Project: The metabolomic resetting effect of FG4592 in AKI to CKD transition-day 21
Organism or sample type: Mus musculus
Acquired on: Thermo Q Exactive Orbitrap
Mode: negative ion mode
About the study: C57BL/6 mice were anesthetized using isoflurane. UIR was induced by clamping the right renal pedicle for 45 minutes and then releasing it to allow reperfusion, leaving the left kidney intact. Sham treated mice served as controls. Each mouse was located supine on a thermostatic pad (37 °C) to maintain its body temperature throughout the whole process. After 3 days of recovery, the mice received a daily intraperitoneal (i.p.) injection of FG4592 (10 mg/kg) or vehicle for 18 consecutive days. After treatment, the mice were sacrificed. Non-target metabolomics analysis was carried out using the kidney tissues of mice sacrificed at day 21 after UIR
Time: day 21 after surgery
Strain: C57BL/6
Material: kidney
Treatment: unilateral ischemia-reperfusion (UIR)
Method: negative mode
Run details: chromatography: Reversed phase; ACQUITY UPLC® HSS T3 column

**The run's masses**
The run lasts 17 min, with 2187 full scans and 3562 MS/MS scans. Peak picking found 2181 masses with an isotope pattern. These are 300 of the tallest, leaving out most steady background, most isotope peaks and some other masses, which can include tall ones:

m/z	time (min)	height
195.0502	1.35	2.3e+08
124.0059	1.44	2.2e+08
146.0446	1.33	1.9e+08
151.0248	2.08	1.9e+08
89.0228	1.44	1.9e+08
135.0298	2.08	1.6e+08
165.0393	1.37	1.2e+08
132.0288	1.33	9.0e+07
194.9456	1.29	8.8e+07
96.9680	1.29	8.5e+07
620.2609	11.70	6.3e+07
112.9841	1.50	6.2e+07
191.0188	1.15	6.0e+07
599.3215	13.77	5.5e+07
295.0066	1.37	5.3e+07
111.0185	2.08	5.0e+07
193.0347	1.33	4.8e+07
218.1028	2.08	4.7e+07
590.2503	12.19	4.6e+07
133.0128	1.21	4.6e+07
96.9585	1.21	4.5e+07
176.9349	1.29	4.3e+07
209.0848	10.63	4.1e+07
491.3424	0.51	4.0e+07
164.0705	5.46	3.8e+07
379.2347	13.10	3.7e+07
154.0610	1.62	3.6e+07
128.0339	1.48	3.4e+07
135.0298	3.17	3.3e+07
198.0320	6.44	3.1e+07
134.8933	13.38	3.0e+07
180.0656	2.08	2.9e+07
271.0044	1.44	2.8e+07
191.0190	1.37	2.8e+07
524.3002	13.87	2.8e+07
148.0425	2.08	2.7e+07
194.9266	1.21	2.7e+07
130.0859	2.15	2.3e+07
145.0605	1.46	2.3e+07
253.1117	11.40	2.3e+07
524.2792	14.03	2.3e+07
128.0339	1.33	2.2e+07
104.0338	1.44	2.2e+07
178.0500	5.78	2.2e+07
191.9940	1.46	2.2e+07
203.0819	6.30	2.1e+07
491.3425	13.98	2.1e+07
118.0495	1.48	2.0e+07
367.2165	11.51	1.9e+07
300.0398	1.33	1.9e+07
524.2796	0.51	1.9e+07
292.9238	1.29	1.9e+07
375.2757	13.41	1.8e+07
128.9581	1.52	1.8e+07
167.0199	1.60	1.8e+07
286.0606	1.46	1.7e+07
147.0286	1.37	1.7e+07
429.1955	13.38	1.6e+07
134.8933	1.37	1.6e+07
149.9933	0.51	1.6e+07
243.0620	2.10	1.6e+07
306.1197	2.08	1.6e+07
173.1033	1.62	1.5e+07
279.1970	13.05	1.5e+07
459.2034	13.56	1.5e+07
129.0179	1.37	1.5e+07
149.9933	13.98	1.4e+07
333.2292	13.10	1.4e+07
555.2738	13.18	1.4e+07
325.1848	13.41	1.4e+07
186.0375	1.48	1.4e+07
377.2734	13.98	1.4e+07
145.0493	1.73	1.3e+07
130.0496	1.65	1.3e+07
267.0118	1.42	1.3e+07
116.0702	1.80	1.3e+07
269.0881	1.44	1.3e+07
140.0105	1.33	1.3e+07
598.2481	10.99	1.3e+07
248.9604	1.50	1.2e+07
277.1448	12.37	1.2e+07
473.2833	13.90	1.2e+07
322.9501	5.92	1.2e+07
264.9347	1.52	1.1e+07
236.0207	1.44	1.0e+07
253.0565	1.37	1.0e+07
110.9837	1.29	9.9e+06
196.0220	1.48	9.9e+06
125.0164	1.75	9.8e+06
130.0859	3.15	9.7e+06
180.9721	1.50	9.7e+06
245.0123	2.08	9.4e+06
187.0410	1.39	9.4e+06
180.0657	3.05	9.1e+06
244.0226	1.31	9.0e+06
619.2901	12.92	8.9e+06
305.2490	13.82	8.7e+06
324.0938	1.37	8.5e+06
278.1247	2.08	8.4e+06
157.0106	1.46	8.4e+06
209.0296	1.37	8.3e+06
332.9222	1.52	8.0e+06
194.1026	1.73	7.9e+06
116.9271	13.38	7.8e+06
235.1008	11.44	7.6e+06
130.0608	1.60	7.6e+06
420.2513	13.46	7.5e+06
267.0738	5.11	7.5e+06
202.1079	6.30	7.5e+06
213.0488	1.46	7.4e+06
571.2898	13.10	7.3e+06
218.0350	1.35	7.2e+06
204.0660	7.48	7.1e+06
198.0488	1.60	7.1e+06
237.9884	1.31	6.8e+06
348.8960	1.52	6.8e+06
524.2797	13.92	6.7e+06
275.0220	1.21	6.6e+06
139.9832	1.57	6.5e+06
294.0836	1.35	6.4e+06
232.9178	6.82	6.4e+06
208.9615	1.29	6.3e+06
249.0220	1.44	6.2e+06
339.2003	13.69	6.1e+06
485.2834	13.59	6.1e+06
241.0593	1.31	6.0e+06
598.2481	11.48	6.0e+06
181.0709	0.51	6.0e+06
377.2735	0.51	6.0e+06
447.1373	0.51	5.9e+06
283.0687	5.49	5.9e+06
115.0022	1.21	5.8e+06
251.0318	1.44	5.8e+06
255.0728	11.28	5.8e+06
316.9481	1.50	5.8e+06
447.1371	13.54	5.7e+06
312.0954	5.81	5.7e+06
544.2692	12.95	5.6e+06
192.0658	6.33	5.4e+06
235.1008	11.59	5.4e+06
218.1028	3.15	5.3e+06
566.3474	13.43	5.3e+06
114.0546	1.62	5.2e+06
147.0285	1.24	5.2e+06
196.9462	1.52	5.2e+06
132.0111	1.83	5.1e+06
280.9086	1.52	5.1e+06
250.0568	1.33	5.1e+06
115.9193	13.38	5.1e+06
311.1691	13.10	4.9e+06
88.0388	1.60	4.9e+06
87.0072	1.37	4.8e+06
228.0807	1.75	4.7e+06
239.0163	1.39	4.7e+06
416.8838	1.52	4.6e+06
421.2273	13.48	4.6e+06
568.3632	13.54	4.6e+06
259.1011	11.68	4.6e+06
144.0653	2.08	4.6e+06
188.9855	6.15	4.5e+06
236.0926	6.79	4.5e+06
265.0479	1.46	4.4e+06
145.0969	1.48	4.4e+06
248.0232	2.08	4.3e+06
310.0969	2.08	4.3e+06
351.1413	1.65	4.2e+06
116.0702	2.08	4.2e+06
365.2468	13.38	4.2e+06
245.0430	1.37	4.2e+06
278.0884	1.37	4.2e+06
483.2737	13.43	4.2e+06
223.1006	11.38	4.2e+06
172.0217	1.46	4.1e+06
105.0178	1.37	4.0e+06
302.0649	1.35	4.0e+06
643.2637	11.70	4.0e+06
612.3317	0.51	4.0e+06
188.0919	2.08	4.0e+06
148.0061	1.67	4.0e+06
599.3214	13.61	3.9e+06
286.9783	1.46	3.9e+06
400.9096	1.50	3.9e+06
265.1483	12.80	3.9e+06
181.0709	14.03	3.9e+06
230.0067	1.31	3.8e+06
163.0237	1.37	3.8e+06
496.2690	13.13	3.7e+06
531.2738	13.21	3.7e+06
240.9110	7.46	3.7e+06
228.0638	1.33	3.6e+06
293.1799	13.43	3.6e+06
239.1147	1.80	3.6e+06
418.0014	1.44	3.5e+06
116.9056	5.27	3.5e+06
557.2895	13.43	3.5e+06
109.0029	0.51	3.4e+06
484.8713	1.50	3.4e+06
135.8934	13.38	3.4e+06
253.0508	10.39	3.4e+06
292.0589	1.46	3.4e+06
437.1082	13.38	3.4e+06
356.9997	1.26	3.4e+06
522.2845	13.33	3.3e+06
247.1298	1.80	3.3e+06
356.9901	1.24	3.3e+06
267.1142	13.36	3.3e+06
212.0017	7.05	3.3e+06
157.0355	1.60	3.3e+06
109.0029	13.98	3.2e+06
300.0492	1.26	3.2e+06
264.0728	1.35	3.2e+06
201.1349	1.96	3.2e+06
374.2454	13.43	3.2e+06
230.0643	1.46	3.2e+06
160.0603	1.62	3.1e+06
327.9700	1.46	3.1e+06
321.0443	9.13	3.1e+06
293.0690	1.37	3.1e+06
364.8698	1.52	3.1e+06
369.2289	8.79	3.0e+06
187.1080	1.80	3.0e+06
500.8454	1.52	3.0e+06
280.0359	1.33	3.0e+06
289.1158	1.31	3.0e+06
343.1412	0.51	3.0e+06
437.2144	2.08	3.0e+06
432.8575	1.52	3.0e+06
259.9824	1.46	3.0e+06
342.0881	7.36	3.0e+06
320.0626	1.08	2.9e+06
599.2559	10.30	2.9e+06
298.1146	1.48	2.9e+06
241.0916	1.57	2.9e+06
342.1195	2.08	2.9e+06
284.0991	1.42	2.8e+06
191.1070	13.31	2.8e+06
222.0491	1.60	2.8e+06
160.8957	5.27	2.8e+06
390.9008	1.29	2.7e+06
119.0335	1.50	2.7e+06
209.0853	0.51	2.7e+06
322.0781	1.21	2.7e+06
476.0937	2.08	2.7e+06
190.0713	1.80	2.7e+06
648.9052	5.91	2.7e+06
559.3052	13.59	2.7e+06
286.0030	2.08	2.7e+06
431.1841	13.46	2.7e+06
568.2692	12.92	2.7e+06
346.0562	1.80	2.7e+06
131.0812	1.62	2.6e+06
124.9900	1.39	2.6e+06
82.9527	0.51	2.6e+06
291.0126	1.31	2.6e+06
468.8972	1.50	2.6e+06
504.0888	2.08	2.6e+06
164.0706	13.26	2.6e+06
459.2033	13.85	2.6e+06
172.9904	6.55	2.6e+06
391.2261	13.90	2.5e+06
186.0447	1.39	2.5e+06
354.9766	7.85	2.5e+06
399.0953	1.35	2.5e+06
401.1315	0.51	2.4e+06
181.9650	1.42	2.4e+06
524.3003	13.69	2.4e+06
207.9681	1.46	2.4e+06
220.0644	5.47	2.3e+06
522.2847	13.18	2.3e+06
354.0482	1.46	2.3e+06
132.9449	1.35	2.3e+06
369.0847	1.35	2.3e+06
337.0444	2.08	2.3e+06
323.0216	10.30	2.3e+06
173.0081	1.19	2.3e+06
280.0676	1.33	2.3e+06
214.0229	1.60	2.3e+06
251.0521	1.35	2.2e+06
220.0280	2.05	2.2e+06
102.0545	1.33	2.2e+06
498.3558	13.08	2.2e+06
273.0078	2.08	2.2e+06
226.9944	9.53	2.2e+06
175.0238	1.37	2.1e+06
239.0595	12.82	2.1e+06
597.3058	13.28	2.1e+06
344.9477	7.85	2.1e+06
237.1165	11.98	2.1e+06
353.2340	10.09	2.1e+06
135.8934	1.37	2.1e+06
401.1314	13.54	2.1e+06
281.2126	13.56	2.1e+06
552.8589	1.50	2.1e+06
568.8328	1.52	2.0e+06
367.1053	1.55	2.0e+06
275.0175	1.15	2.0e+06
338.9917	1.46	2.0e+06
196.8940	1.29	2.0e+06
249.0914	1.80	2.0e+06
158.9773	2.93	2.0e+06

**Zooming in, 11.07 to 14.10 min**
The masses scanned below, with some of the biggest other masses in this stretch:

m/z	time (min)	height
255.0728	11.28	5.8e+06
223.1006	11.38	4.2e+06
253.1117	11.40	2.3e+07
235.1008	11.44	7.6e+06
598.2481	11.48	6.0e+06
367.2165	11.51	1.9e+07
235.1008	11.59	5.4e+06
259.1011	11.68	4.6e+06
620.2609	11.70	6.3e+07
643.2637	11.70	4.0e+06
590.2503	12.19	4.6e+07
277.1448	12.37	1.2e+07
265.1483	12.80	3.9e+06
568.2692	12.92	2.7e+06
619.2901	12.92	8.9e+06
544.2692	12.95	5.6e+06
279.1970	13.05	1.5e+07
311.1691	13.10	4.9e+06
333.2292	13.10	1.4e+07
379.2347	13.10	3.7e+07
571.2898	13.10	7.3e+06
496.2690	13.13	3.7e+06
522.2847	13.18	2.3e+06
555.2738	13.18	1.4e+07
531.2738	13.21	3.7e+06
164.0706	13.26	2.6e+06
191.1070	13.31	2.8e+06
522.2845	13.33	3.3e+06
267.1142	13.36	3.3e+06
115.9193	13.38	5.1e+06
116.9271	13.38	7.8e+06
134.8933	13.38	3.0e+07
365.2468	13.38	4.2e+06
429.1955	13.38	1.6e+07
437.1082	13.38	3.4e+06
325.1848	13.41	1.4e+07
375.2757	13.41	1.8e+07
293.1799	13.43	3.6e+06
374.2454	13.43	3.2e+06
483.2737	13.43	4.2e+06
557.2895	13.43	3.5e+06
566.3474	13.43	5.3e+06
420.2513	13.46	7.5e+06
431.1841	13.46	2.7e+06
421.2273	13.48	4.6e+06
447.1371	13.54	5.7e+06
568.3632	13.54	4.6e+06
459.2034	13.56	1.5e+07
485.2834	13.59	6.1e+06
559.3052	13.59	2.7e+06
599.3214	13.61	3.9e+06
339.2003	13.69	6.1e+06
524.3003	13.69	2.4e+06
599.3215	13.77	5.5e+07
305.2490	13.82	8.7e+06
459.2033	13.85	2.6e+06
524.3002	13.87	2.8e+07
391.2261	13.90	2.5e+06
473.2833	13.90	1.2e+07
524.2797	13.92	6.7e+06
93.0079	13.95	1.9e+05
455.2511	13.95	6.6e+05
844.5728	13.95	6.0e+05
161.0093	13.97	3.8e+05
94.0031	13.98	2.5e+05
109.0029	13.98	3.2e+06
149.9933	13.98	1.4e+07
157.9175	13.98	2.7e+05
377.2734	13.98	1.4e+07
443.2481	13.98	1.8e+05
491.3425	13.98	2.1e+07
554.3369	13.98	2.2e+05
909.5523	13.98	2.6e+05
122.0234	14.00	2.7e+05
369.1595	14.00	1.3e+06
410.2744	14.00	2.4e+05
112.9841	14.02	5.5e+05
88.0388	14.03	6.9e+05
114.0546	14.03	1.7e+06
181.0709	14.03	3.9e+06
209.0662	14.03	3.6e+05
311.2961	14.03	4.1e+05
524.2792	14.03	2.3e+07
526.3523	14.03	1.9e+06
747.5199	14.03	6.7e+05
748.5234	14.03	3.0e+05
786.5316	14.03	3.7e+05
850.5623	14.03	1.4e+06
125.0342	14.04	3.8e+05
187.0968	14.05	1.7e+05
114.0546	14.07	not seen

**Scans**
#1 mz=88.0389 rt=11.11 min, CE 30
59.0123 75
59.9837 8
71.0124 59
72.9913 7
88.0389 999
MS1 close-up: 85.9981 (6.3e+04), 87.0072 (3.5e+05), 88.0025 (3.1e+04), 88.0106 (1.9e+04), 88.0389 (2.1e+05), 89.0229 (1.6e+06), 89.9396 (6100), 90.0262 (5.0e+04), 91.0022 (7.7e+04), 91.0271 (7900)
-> Composition C3H6NO2-; not identified further. Possibly formed in the source.
Peaks: 88.0389: C3H6NO2- (precursor) | 71.0124: C3H3O2- | 59.0123: C2H3O2-

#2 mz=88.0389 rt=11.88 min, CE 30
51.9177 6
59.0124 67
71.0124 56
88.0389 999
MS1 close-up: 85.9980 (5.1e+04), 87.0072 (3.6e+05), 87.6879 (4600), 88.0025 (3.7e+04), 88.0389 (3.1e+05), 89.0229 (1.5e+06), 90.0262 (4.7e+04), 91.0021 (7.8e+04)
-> Composition C3H6NO2-; not identified further. Possibly formed in the source.
Peaks: 88.0389: C3H6NO2- (precursor) | 71.0124: C3H3O2- | 59.0124: C2H3O2-

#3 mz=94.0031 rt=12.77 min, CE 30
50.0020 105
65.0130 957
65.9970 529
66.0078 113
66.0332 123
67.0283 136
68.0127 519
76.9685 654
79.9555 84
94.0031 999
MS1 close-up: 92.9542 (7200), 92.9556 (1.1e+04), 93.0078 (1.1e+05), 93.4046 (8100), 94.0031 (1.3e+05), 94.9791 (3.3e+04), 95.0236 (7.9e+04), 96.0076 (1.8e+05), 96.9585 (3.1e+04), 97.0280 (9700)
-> Mass differences fit CO to 66.0078. Formula: undetermined. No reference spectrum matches.

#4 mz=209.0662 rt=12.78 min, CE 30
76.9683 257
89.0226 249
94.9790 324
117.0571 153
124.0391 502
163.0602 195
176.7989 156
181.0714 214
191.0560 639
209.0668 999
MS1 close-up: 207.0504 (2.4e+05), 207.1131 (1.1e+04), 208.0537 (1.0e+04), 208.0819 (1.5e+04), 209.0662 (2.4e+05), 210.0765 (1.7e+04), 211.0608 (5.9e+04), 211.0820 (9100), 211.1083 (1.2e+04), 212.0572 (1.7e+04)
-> Tentative composition C7H13O7-. This ion alone may not settle the call.

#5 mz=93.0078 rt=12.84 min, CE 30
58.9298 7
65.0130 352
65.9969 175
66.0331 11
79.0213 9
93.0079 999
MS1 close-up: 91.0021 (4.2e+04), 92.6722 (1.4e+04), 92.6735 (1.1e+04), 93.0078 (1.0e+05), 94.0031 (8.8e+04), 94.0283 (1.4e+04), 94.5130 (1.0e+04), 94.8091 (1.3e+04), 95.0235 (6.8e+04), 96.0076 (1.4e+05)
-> C4HN2O-; most likely C4H2N2O as [M-H]-. No structure assigned. A better scan would help confirm this.
Possible structures for C4H2N2O [M-H]- (probability): 2-(hydroxymethylidene)propanedinitrile, N#CC(C#N)=CO, p=46% | other, p=54%
Peaks: 93.0079: C4HN2O- (precursor) | 65.9969: C3NO- | 65.0130: C3HN2-

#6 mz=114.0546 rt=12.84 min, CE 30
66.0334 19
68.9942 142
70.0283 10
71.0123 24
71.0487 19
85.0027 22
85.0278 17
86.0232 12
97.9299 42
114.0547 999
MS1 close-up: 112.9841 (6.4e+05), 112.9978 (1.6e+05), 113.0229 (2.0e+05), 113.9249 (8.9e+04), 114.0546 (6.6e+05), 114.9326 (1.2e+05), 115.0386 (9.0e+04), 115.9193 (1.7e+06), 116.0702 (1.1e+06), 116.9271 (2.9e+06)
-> Composition C5H8NO2-; not identified further.

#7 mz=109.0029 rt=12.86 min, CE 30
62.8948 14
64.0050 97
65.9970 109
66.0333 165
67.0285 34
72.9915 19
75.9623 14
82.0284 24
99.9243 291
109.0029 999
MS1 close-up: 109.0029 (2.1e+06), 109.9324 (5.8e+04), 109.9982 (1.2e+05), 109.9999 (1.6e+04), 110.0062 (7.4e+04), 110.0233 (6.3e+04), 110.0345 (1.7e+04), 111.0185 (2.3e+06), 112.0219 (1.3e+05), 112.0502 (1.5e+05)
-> Mass differences fit HNCO to 65.9970. Formula: undetermined. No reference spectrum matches.

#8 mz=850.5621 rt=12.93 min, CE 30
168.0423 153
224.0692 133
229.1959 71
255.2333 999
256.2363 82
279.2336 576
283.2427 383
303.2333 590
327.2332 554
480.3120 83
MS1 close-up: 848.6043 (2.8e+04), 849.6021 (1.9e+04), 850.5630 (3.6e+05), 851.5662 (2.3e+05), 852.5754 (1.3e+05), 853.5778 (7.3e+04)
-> Probably PC 38:6, C46H80NO8P, as [M+HCOO]-. A better scan would help confirm this.
Peaks: 327.2332: C22H31O2- | 303.2333: C20H31O2- | 283.2427: C21H31- | 279.2336: C18H31O2- | 255.2333: C16H31O2- | 229.1959: C17H25-

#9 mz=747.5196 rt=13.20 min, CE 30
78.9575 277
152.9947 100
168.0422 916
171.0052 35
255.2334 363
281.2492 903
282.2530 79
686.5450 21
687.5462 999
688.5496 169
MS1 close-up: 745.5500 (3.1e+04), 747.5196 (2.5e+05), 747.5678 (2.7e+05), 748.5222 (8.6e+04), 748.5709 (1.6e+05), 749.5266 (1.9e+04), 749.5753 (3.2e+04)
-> Composition C40H76O10P-; not identified further. The spectrum may be mixed.
Peaks: 281.2492: C18H33O2- | 255.2334: C16H31O2- | 152.9947: C3H6O5P- | 78.9575: O3P-

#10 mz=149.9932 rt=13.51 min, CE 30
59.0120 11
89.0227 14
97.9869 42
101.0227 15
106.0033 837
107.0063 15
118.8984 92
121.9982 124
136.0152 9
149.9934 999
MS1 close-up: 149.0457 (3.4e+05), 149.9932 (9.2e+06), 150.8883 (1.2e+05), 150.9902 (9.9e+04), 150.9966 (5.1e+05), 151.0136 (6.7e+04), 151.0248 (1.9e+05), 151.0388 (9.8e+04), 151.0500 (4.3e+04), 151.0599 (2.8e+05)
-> C5N3O3-; most likely C5HN3O3 as [M-H]-. No structure assigned.
Possible structures for C5HN3O3 [M-H]- (probability): [1,3]oxazolo[5,4-d]pyrimidine-2,5-dione, O=C1N=CC2=NC(=O)OC2=N1, p=6% | [1,2]oxazolo[3,4-d]pyridazine-3,7-dione, O=C1N=NC=C2C(=O)ON=C12, p=5% | other, p=89%
Peaks: 149.9934: C5N3O3- (precursor) | 121.9982: C4N3O2- | 106.0033: C4N3O-

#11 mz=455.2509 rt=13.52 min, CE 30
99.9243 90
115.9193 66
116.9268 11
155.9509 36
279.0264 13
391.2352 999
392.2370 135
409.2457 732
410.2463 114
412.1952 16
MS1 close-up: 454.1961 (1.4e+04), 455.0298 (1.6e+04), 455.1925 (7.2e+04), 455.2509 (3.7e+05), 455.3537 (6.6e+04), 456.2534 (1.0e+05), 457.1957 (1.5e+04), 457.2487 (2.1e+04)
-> Mass differences fit CH2O2 to 409.2457, CH2O2 + H2O to 391.2352. Tentative formulas, best first: C26H35N2O5-, score 0.45. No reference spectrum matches.

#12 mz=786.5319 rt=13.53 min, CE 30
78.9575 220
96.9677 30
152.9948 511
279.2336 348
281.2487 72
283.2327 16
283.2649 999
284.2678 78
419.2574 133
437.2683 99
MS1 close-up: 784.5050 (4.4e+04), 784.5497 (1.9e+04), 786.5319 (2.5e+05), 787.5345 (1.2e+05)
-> A weak lead: PS 36:2, C42H78NO10P, [M-H]-.
Peaks: 283.2649: C18H35O2- | 281.2487: C18H33O2- | 279.2336: C18H31O2- | 152.9948: C3H6O5P- | 78.9575: O3P-

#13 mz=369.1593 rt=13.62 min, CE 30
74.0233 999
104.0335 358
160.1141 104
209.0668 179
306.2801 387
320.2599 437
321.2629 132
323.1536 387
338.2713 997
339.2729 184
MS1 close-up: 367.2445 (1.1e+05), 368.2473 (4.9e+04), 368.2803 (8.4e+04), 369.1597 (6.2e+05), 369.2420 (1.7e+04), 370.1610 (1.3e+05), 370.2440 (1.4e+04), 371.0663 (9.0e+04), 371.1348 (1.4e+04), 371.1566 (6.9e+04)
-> Mass differences fit CH2O2 to 323.1536. Small ions: 104.0335 C3H6NO3-, 74.0233 C2H4NO2-. Possible markers: 74.0233 (glycinate). Formula: undetermined. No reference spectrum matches.

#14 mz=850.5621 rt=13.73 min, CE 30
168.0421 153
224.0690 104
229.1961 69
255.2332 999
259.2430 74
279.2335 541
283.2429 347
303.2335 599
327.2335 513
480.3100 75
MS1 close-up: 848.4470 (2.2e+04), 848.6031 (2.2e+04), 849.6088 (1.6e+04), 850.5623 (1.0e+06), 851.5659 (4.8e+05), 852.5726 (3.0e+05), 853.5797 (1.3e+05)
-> Probably PC 38:6, C46H80NO8P, as [M+HCOO]-.
Peaks: 327.2335: C22H31O2- | 303.2335: C20H31O2- | 283.2429: C21H31- | 279.2335: C18H31O2- | 259.2430: C19H31- | 255.2332: C16H31O2- | 229.1961: C17H25-

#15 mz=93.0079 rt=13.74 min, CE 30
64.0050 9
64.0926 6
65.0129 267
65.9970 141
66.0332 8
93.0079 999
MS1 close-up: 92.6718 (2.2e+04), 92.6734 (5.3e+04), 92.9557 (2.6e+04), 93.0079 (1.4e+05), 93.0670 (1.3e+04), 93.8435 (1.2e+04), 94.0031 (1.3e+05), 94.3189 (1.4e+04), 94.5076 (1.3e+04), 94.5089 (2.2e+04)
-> C4HN2O-; most likely C4H2N2O as [M-H]-. No structure assigned. A better scan would help confirm this.
Possible structures for C4H2N2O [M-H]- (probability): 2-(hydroxymethylidene)propanedinitrile, N#CC(C#N)=CO, p=46% | other, p=54%
Peaks: 93.0079: C4HN2O- (precursor) | 65.9970: C3NO- | 65.0129: C3HN2-

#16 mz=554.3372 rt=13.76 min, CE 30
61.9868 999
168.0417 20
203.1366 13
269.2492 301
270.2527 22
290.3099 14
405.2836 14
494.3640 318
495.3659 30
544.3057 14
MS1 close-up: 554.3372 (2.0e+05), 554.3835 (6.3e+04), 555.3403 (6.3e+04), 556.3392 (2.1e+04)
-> Tentative formulas, best first: C33H49NO4P-, score 0.18. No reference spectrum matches.

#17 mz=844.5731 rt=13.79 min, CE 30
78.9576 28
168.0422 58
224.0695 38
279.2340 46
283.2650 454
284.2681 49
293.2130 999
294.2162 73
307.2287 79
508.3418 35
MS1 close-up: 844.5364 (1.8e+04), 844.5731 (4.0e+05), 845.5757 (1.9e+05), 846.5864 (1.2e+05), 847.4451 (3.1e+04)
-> C45H83NO11P-; most likely C44H82NO9P as [M+HCOO]-. No structure assigned.

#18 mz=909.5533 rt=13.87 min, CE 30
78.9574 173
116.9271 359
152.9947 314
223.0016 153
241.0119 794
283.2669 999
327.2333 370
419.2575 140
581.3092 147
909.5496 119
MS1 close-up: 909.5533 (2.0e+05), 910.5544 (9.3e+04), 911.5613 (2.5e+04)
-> A weak lead: PI 40:6, C49H83O13P, [M-H]-.
Peaks: 909.5496: C49H82O13P- (precursor) | 327.2333: C22H31O2- | 152.9947: C3H6O5P- | 78.9574: O3P-

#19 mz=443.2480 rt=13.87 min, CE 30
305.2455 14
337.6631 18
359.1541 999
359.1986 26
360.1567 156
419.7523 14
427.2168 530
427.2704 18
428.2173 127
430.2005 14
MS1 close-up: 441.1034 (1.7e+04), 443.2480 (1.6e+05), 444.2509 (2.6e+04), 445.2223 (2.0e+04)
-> Tentative formulas, best first: C19H39O11-, score 0.69. If C19H39O11-: fragment formulas: 427.2168 C18H35O11-, 359.1541 C13H27O11-. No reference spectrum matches.

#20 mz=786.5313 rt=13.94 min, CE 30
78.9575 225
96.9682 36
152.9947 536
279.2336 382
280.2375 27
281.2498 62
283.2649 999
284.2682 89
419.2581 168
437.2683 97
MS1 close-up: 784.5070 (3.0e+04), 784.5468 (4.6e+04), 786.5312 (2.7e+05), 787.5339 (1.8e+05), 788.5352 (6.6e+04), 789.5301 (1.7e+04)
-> A weak lead: PS 36:2, C42H78NO10P, [M-H]-.
Peaks: 283.2649: C18H35O2- | 279.2336: C18H31O2- | 152.9947: C3H6O5P- | 78.9575: O3P-

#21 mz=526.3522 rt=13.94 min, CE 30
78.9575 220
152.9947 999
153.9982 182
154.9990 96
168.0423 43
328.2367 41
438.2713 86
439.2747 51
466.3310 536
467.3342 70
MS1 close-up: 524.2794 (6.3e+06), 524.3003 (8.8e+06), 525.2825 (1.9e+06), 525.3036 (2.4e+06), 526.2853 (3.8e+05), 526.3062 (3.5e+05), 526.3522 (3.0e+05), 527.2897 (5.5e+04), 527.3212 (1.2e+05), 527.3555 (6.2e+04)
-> C25H53NO8P-; most likely C24H52NO6P as [M+HCOO]-. No structure assigned. A better scan would help confirm this. The spectrum may be mixed.
Peaks: 439.2747: C21H44O7P- | 438.2713: C24H41NO4P- | 152.9947: C3H6O5P- | 78.9575: O3P-

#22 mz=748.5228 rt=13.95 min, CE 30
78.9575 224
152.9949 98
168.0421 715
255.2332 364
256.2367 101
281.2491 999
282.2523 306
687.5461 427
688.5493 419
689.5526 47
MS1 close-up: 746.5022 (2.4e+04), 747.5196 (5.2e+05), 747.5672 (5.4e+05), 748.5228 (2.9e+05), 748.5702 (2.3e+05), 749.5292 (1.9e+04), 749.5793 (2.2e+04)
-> Tentative composition C40H76O10P-.

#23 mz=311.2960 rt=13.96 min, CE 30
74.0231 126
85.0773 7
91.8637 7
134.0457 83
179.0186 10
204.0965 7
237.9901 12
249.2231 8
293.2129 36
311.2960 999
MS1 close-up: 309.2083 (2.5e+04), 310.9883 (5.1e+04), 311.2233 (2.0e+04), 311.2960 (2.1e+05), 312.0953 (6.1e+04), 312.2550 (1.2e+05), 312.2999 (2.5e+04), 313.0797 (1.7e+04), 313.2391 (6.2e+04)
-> Small ions: 85.0773 C4H9N2-, 74.0231 C2H4NO2-. Possible markers: 74.0231 (glycinate). Formula: undetermined. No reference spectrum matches.

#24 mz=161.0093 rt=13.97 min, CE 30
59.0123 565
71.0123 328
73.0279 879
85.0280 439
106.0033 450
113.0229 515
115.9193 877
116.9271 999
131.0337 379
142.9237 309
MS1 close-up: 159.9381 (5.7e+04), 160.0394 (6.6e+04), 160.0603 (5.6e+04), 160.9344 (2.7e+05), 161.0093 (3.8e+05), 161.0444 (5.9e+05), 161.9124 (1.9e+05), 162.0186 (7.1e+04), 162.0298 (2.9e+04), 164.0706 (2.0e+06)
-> Small ions: 73.0279 C3H5O2-, 71.0123 C3H3O2-, 59.0123 C2H3O2-. Formula: undetermined. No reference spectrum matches. The spectrum may be mixed.

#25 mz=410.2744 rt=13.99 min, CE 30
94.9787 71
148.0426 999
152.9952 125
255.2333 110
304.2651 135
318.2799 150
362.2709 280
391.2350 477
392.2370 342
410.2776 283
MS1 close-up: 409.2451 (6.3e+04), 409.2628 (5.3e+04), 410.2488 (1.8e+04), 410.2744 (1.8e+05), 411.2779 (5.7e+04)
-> A weak lead: FA 18:2 amide of methionine, C23H41NO3S, [M-H]-.
Peaks: 255.2333: C16H31O2- | 148.0426: C5H10NO2S- | 94.9787: CH3O3S-

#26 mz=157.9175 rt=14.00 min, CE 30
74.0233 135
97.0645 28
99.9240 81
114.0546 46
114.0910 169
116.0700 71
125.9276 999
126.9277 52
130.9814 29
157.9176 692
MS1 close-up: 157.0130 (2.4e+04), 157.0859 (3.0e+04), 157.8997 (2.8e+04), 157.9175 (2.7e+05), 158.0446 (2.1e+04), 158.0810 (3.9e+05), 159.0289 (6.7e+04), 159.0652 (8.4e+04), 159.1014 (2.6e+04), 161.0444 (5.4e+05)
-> Formula: undetermined. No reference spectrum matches. The spectrum may be mixed.

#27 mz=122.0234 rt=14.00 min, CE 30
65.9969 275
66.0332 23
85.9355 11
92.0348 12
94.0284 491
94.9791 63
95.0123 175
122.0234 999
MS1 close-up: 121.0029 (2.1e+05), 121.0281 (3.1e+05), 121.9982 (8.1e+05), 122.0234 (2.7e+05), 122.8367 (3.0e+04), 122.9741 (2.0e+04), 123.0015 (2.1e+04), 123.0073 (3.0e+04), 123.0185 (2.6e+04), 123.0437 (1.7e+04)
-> C6H4NO2-; most likely C6H5NO2 as [M-H]-. No structure assigned. The spectrum may be mixed.
Peaks: 122.0234: C6H4NO2- (precursor) | 95.0123: C5H3O2- | 94.0284: C5H4NO- | 66.0332: C4H4N- | 65.9969: C3NO-

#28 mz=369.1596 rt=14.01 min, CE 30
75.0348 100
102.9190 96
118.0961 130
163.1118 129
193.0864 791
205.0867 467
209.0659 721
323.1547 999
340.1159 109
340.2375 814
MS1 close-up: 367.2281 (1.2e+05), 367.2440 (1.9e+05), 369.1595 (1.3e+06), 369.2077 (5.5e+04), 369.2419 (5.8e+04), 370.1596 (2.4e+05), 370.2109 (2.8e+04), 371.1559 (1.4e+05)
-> Mass differences fit CH2O2 to 323.1547. Small ions: 118.0961 C4H12N3O-. Formula: undetermined. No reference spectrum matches.

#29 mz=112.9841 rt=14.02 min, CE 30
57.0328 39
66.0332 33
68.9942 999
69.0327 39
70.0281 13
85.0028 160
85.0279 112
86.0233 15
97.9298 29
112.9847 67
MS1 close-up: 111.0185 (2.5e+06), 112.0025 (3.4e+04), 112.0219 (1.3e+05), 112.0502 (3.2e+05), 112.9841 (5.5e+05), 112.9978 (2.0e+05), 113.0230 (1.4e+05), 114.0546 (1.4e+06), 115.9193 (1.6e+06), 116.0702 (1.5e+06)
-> [M-H]- of C2HF3O2, probably Trifluoroacetic acid, O=C(O)C(F)(F)F. A better scan would help confirm this.
Possible structures for C2HF3O2 [M-H]- (probability): Trifluoroacetic acid, O=C(O)C(F)(F)F, p=77% | other, p=23%
Peaks: 112.9847: C2F3O2- (precursor) | 68.9942: CF3-

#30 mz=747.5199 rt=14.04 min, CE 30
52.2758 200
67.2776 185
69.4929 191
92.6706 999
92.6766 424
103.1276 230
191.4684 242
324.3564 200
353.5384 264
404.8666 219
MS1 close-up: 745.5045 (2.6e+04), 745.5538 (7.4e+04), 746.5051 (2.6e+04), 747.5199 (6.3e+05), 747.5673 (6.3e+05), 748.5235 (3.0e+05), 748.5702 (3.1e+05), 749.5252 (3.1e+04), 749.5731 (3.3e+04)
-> Composition C40H76O10P-; not identified further. A better scan would help confirm this. Much of the strong signal is not assigned to this ion.

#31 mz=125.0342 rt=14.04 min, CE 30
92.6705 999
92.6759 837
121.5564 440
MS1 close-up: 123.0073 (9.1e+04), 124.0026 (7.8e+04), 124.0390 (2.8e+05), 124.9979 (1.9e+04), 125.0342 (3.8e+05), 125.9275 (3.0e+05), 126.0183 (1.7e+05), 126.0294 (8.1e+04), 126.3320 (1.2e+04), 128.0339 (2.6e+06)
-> Tentative composition C5H5N2O2-. A better scan would help confirm this. Much of the strong signal is not assigned to this ion.

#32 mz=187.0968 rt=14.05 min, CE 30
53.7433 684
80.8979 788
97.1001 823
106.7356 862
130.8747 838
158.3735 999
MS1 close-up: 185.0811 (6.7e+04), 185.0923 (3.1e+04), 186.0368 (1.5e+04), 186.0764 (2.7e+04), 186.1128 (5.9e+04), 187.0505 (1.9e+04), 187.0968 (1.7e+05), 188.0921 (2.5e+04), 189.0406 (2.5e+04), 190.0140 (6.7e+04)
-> Tentative composition C9H15O4-. Much of the strong signal is not assigned to this ion.

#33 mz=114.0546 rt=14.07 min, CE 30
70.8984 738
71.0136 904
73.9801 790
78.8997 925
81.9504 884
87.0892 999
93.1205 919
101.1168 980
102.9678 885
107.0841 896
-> Tentative composition C5H8NO2-. A better scan would help confirm this. Much of the strong signal is not assigned to this ion.

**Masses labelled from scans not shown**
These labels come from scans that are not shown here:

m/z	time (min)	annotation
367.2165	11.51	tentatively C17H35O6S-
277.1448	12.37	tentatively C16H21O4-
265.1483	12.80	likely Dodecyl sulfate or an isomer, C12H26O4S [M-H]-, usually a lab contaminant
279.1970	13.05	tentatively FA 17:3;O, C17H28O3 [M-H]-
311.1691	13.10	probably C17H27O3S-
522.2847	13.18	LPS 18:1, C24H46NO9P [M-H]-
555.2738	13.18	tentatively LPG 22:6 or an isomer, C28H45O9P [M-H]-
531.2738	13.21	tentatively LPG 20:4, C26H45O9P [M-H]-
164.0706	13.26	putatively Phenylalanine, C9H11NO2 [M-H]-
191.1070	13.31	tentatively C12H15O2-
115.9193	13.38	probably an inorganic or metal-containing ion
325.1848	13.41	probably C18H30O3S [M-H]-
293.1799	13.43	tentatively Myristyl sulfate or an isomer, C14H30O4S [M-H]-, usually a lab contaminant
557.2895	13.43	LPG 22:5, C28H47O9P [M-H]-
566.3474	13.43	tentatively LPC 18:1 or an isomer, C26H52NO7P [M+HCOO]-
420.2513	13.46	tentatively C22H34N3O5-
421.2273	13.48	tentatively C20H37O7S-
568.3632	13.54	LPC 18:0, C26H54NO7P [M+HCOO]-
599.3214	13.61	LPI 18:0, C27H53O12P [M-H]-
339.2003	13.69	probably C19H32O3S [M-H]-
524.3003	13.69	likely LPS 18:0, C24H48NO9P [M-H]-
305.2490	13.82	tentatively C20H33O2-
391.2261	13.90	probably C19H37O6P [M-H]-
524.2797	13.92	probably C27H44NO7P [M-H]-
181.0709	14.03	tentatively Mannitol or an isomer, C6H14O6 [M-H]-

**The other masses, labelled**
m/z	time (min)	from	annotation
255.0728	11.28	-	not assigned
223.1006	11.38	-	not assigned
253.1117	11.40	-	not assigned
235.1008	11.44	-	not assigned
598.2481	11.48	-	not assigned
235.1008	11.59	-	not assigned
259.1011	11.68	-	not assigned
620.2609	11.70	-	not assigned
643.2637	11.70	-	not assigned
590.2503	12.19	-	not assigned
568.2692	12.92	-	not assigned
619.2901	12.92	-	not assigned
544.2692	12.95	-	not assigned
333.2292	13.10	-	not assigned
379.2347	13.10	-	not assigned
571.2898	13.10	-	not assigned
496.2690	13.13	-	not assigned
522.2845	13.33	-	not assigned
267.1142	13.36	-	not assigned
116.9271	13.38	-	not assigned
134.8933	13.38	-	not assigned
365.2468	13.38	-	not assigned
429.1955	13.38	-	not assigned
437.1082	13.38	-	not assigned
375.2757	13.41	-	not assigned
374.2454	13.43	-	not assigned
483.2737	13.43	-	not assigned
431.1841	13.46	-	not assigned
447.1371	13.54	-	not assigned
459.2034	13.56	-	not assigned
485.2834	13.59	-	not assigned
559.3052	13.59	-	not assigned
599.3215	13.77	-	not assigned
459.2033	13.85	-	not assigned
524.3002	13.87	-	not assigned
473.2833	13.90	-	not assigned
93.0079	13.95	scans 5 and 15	probably C4H2N2O [M-H]-
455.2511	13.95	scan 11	not assigned
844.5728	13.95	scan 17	probably C44H82NO9P [M+HCOO]-
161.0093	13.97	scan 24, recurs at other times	not assigned (perhaps background, or a peak's tail)
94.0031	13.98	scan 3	not assigned
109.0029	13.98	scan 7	not assigned
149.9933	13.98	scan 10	probably C5HN3O3 [M-H]-
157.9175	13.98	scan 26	not assigned
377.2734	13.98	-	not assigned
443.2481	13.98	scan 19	not assigned
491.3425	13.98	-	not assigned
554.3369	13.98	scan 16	not assigned
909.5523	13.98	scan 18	tentatively PI 40:6, C49H83O13P [M-H]-
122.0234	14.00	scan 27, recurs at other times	probably C6H5NO2 [M-H]- (the spectrum may be mixed) (perhaps background, or a peak's tail)
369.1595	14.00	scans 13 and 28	not assigned
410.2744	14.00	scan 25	tentatively FA 18:2 amide of methionine, C23H41NO3S [M-H]-
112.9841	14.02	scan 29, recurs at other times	likely Trifluoroacetic acid, C2HF3O2 [M-H]-, usually a lab contaminant (perhaps background, or a peak's tail)
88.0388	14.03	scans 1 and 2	probably C3H6NO2-
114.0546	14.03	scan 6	probably C5H8NO2-
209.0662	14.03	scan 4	tentatively C7H13O7-
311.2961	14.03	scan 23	not assigned
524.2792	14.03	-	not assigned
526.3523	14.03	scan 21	probably C24H52NO6P [M+HCOO]- (the spectrum may be mixed)
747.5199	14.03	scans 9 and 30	C40H76O10P- (the spectrum may be mixed)
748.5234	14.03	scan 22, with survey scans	probably an isotope peak of 747.5199
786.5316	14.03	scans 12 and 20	tentatively PS 36:2, C42H78NO10P [M-H]-
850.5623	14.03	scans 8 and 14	likely PC 38:6, C46H80NO8P [M+HCOO]-
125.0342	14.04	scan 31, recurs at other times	tentatively C5H5N2O2- (the spectrum may be mixed) (perhaps background, or a peak's tail)
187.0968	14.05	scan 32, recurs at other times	tentatively C9H15O4- (the spectrum may be mixed) (perhaps background, or a peak's tail)
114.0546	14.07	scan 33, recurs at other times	tentatively C5H8NO2- (the spectrum may be mixed) (not in the survey scan, so doubtful) (perhaps background, or a peak's tail)